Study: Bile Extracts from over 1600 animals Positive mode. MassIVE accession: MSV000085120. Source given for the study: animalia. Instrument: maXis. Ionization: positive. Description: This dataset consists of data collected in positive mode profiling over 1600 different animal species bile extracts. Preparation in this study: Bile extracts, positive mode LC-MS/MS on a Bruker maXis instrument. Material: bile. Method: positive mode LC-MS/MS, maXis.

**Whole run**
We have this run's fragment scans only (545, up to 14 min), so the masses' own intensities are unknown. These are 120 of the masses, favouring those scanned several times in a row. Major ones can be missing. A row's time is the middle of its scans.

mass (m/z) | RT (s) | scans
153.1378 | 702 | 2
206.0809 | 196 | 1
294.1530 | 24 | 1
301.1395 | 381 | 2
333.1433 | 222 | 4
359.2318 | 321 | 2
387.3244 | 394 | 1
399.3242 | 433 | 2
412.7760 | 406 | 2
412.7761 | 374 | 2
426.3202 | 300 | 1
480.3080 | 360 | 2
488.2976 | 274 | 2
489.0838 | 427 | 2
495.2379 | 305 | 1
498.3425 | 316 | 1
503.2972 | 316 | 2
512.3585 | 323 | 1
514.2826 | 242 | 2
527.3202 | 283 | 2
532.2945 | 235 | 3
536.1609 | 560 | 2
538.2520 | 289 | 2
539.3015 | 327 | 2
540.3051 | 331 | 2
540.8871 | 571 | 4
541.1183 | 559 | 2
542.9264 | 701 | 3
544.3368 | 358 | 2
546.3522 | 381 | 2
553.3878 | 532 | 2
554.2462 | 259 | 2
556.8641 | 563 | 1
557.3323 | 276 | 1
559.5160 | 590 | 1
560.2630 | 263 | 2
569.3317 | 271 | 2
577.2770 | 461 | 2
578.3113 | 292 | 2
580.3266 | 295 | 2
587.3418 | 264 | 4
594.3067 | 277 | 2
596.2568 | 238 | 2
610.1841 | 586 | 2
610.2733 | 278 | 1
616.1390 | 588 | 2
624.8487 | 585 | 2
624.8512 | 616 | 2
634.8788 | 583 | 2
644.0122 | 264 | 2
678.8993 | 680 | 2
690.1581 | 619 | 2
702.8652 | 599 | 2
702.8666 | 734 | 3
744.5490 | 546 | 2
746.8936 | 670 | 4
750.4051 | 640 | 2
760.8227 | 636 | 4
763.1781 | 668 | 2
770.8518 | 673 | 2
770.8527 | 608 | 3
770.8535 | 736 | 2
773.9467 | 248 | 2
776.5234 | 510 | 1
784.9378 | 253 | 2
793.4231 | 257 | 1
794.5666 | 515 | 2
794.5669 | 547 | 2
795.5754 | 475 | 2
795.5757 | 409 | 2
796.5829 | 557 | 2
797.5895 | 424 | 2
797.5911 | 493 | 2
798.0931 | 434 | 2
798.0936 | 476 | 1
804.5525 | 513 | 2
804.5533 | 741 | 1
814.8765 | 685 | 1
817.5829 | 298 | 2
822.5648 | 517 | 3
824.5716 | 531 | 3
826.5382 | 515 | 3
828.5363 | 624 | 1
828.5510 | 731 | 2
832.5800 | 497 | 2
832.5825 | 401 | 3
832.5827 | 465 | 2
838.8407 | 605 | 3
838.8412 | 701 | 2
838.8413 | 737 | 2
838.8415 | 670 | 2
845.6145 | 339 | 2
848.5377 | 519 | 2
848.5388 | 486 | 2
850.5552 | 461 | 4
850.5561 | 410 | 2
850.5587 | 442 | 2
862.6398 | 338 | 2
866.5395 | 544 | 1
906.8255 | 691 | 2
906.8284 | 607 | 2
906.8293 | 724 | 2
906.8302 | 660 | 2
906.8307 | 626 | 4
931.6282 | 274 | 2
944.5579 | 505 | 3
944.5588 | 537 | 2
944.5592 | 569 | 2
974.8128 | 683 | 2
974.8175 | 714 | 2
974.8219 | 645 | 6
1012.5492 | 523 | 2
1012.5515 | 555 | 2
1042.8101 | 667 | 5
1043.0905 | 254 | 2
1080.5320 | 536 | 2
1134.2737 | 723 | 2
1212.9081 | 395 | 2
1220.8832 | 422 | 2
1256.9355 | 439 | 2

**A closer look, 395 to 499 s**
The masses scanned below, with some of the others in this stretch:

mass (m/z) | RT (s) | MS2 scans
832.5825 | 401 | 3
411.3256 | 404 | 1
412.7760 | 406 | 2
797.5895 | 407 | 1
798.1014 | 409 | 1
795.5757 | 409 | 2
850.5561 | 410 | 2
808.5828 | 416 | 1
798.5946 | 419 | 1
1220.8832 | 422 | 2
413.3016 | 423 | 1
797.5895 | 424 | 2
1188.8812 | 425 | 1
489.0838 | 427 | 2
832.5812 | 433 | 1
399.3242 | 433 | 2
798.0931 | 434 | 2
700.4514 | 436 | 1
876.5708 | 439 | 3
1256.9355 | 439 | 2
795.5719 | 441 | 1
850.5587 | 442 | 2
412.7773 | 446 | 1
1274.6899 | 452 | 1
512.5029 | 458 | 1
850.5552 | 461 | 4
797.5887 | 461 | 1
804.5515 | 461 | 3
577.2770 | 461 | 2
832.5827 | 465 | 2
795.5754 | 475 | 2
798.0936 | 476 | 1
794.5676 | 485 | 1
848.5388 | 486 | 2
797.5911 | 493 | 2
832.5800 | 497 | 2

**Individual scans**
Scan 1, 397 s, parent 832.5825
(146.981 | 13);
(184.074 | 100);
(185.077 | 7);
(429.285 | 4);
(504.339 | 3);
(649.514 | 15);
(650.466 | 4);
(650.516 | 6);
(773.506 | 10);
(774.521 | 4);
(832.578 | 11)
Ion formula probably C46H84NNaO8P+. Confidence 0.61. Class: Glycerophospholipids.
Peaks: 832.578 = precursor | 773.506 = C43H75NaO8P+ (loss of C3H9N) | 146.981 = C2H5NaO4P+

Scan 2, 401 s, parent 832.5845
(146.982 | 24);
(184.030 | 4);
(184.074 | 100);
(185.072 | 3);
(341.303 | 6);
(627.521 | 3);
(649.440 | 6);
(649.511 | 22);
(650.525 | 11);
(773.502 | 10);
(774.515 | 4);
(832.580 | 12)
Ion formula probably C46H84NNaO8P+. Confidence 0.61. Class: Glycerophospholipids.
Peaks: 832.580 = precursor | 773.502 = C43H75NaO8P+ (loss of C3H9N) | 341.303 = C21H41O3+ | 146.982 = C2H5NaO4P+

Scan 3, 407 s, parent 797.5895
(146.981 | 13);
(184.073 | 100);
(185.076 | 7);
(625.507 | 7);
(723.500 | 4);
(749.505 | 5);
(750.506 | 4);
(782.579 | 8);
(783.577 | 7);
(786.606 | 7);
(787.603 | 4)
Ion formula probably C45H83NO8P+.

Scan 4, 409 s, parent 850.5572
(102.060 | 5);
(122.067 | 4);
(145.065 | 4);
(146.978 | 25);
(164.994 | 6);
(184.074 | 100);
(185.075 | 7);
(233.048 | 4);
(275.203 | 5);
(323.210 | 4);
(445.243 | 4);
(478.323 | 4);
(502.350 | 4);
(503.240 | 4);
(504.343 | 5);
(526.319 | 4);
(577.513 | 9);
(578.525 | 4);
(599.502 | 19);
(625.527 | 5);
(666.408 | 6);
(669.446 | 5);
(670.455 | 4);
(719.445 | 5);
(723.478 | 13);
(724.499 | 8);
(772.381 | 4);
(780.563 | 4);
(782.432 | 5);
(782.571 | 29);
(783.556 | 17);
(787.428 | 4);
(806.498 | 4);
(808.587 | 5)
A weak lead: PS 41:6, C47H80NO10P, [M+H]+. Confidence 0.59.
Peaks: 783.556 = C44H80O9P+ (loss of C3HNO) | 719.445 = C44H64O6P+ | 666.408 = C36H61NO8P+ (loss of C11H20O2) | 599.502 = C39H67O4+ | 526.319 = C31H44NO6+ | 504.343 = C26H51NO6P+ | 503.240 = C24H40O9P+ | 275.203 = C18H27O2+ | 164.994 = C4H6O5P+

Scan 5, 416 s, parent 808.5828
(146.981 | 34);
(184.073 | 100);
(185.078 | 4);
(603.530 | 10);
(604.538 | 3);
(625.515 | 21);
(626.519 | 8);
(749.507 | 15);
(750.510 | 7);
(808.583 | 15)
A weak lead: PC 38:5, C46H82NO8P, [M+H]+. This scan alone may not settle the call. Confidence 0.62.
Peaks: 749.507 = C43H74O8P+ (loss of C3H9N)

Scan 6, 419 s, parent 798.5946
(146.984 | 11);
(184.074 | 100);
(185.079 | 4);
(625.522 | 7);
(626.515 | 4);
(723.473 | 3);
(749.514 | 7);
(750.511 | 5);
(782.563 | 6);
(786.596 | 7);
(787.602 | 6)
C45H85NO8P+; most likely C45H84NO8P as [M+H]+. No structure assigned. Confidence 0.84. Class: Glycerophospholipids.
Peaks: 782.563 = C44H81NO8P+ (loss of CH4) | 625.522 = C34H74O7P+ (loss of C11H11NO) | 146.984 = C4H4O4P+

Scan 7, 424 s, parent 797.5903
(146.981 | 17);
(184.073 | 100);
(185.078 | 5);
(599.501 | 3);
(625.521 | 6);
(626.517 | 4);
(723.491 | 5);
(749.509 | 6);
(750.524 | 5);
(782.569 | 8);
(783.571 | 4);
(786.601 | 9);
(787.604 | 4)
Ion formula probably C45H83NO8P+.

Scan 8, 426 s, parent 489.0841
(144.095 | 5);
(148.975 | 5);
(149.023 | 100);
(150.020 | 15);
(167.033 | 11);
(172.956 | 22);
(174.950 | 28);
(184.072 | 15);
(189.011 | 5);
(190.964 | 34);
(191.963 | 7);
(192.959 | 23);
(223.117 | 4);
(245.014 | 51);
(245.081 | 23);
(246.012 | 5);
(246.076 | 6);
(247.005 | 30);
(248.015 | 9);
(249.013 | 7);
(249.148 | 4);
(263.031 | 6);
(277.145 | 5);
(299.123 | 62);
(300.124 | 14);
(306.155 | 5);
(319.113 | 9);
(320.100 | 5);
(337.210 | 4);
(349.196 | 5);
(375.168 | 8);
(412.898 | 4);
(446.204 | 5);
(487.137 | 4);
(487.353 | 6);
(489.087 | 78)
C23H24Cl2NaO6+; most likely C23H24Cl2O6 as [M+Na]+. No structure assigned. Confidence 0.96. Class: Benzene and substituted derivatives.
Peaks: 489.087 = precursor | 319.113 = C15H20NaO6+ (loss of C8H4Cl2) | 299.123 = C16H20NaO4+ (loss of C7H4Cl2O2) | 277.145 = C16H21O4+ | 223.117 = C9H19O6+ | 189.011 = C11H6ClO+ | 172.956 = C7H3Cl2O+ | 149.023 = C8H5O3+ | 148.975 = C6H3ClNaO+

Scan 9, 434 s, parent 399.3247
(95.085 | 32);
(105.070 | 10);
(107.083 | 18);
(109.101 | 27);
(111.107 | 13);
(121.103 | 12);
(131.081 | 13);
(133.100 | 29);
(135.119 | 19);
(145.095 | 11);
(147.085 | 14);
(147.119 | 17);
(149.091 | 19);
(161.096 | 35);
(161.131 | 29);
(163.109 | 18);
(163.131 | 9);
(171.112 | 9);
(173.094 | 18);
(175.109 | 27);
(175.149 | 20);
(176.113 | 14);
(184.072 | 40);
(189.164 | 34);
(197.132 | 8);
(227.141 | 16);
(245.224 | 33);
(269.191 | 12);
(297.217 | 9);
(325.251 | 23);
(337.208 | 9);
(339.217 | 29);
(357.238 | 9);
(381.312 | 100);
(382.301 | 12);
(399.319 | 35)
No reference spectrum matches. Formula: undetermined. Losses from the precursor: NH3 to 382.301, H2O to 381.312. By mass alone: 163.131 C8H19O3+, 109.101 C8H13+, 105.070 C8H9+.

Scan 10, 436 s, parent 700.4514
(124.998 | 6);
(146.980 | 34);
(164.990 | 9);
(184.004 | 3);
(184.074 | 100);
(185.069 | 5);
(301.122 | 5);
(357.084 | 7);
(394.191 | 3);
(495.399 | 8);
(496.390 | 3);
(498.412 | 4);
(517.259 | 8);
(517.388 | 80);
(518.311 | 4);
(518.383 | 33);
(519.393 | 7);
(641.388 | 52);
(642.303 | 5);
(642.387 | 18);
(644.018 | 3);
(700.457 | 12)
Composition C35H68NNaO9P+; not identified further. Confidence 0.98. Class: Glycerophospholipids.
Peaks: 700.457 = precursor | 146.980 = C2H5NaO4P+

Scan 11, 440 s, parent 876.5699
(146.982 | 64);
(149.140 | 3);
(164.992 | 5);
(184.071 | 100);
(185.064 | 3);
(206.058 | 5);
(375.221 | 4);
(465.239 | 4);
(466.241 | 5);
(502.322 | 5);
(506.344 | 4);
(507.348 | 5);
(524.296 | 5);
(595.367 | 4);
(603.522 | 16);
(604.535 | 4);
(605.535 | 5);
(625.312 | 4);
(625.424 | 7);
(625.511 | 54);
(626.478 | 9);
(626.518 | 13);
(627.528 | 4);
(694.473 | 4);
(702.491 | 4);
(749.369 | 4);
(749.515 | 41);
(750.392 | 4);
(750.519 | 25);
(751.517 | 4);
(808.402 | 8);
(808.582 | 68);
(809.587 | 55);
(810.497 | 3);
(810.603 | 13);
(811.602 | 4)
Ion formula probably C47H84NNaO10P+. Another ion of the same compound would help confirm this. Confidence 0.56.
Peaks: 502.322 = C24H50NNaO6P+ | 164.992 = C2H7NaO5P+ | 146.982 = C2H5NaO4P+

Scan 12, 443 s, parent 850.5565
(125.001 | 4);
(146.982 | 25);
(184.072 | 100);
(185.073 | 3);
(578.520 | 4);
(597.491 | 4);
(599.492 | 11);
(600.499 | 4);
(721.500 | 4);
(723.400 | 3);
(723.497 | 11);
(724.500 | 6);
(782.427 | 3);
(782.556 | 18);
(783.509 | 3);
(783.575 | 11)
Ion formula probably C45H82NNaO10P+. Another ion of the same compound would help confirm this. Confidence 0.67.
Peaks: 146.982 = C2H5NaO4P+

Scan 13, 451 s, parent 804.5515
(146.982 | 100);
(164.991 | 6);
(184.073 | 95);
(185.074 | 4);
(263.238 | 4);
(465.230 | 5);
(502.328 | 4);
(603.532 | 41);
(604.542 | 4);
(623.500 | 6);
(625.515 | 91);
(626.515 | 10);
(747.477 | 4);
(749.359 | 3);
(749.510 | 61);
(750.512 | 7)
Ion formula probably C46H79NO8P+. This scan alone may not settle the call.

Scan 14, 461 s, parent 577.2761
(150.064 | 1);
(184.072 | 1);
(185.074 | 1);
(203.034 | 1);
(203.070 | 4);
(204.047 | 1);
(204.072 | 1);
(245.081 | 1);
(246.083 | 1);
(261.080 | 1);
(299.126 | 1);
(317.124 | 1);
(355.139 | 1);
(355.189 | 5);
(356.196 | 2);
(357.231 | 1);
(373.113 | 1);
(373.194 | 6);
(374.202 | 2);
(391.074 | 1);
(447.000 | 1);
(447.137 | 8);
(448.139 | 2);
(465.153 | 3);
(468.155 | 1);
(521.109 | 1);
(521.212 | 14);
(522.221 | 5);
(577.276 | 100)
C32H42NaO8+; most likely C32H42O8 as [M+Na]+. No structure assigned. Confidence 0.91.
Peaks: 577.276 = precursor | 521.212 = C28H34NaO8+ (loss of C4H8) | 465.153 = C24H26NaO8+ (loss of C8H16) | 447.137 = C24H24NaO7+ (loss of C8H18O) | 373.194 = C29H25+ | 317.124 = C14H21O8+ | 245.081 = C14H13O4+ | 203.034 = C11H7O4+

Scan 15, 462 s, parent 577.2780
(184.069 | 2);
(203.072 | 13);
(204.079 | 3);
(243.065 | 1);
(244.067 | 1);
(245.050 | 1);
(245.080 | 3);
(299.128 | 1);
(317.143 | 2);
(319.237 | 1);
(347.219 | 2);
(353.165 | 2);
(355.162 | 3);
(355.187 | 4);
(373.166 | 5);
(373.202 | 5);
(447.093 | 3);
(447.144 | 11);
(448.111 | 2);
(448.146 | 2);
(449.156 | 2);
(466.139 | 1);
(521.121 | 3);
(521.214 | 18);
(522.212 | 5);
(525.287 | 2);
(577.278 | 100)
C32H42NaO8+; most likely C32H42O8 as [M+Na]+. No structure assigned. This scan alone may not settle the call. Confidence 0.86.
Peaks: 577.278 = precursor | 521.214 = C28H34NaO8+ (loss of C4H8) | 449.156 = C24H26NaO7+ (loss of C8H16O) | 447.144 = C24H24NaO7+ (loss of C8H18O) | 355.162 = C23H24NaO2+ | 299.128 = C18H19O4+ | 243.065 = C14H11O4+ | 203.072 = C12H11O3+

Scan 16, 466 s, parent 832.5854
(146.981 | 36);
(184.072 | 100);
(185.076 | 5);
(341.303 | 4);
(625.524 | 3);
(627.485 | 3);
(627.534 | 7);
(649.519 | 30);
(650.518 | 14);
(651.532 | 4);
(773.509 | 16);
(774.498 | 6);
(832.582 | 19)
Ion formula probably C46H84NNaO8P+. Confidence 0.61. Class: Glycerophospholipids.
Peaks: 832.582 = precursor | 774.498 = C42H74NNaO8P+ (loss of C4H10) | 773.509 = C43H75NaO8P+ (loss of C3H9N) | 146.981 = C2H5NaO4P+

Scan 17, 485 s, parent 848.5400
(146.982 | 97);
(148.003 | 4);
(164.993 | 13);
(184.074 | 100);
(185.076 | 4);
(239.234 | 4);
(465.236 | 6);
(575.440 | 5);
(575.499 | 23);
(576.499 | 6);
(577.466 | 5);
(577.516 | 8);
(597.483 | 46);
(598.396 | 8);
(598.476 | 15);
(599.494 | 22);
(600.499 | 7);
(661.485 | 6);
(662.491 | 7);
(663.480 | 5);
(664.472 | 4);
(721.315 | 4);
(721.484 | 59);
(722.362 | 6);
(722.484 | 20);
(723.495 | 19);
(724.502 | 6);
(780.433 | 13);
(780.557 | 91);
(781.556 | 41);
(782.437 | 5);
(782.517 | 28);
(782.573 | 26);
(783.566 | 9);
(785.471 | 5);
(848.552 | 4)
Ion formula probably C45H80NNaO10P+. Another ion of the same compound would help confirm this. Confidence 0.79.
Peaks: 239.234 = C16H31O+ | 146.982 = C2H5NaO4P+

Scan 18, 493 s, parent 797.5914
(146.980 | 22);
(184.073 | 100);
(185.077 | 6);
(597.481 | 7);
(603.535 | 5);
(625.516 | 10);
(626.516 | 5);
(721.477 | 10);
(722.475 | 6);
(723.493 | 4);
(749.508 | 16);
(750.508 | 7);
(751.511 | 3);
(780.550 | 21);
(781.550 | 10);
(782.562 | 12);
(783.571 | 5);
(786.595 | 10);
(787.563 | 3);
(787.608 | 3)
Ion formula probably C45H83NO8P+. The selected precursor is its M+1 isotope peak. Confidence 0.50.

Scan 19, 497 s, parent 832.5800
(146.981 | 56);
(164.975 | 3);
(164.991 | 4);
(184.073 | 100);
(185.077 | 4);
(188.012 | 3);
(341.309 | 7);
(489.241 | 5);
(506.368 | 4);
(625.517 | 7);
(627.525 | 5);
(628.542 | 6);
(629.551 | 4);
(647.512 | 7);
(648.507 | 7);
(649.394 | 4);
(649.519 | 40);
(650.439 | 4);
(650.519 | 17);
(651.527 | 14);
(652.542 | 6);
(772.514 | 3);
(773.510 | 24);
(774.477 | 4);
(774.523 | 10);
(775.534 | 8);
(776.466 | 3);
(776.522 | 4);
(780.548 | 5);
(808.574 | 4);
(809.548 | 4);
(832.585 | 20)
Ion formula probably C46H84NNaO8P+. Confidence 0.61. Class: Glycerophospholipids.
Peaks: 832.585 = precursor | 773.510 = C43H75NaO8P+ (loss of C3H9N) | 164.991 = C2H7NaO5P+ | 146.981 = C2H5NaO4P+

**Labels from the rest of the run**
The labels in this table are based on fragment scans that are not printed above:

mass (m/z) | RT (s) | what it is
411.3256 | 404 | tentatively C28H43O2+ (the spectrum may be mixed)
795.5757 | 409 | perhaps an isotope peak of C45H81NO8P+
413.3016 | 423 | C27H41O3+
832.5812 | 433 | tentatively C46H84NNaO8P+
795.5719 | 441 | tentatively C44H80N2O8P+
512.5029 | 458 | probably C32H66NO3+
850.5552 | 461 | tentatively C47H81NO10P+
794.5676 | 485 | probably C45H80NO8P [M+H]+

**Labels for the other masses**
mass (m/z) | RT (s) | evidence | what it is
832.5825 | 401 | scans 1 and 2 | tentatively C46H84NNaO8P+
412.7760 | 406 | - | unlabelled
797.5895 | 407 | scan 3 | perhaps an isotope peak of C45H83NO8P+
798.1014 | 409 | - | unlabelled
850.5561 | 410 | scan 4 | tentatively PS 41:6, C47H80NO10P [M+H]+
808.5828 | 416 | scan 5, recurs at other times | tentatively PC 38:5, C46H82NO8P [M+H]+ (perhaps background, or a peak's tail)
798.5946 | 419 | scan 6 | probably C45H84NO8P [M+H]+
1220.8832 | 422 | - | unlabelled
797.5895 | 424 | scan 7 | perhaps an isotope peak of C45H83NO8P+
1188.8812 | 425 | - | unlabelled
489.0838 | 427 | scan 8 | probably C23H24Cl2O6 [M+Na]+
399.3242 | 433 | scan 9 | unlabelled
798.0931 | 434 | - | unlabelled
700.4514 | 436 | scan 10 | C35H68NNaO9P+
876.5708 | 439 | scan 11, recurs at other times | tentatively C47H84NNaO10P+ (perhaps background, or a peak's tail)
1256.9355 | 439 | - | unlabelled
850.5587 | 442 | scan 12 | tentatively C45H82NNaO10P+
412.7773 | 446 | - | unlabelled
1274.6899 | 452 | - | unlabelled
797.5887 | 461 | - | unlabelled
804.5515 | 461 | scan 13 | tentatively C46H79NO8P+
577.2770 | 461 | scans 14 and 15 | probably C32H42O8 [M+Na]+
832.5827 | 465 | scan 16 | tentatively C46H84NNaO8P+
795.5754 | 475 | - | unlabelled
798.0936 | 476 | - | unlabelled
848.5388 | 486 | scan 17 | tentatively C45H80NNaO10P+
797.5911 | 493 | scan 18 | perhaps an isotope peak of C45H83NO8P+
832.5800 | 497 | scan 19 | tentatively C46H84NNaO8P+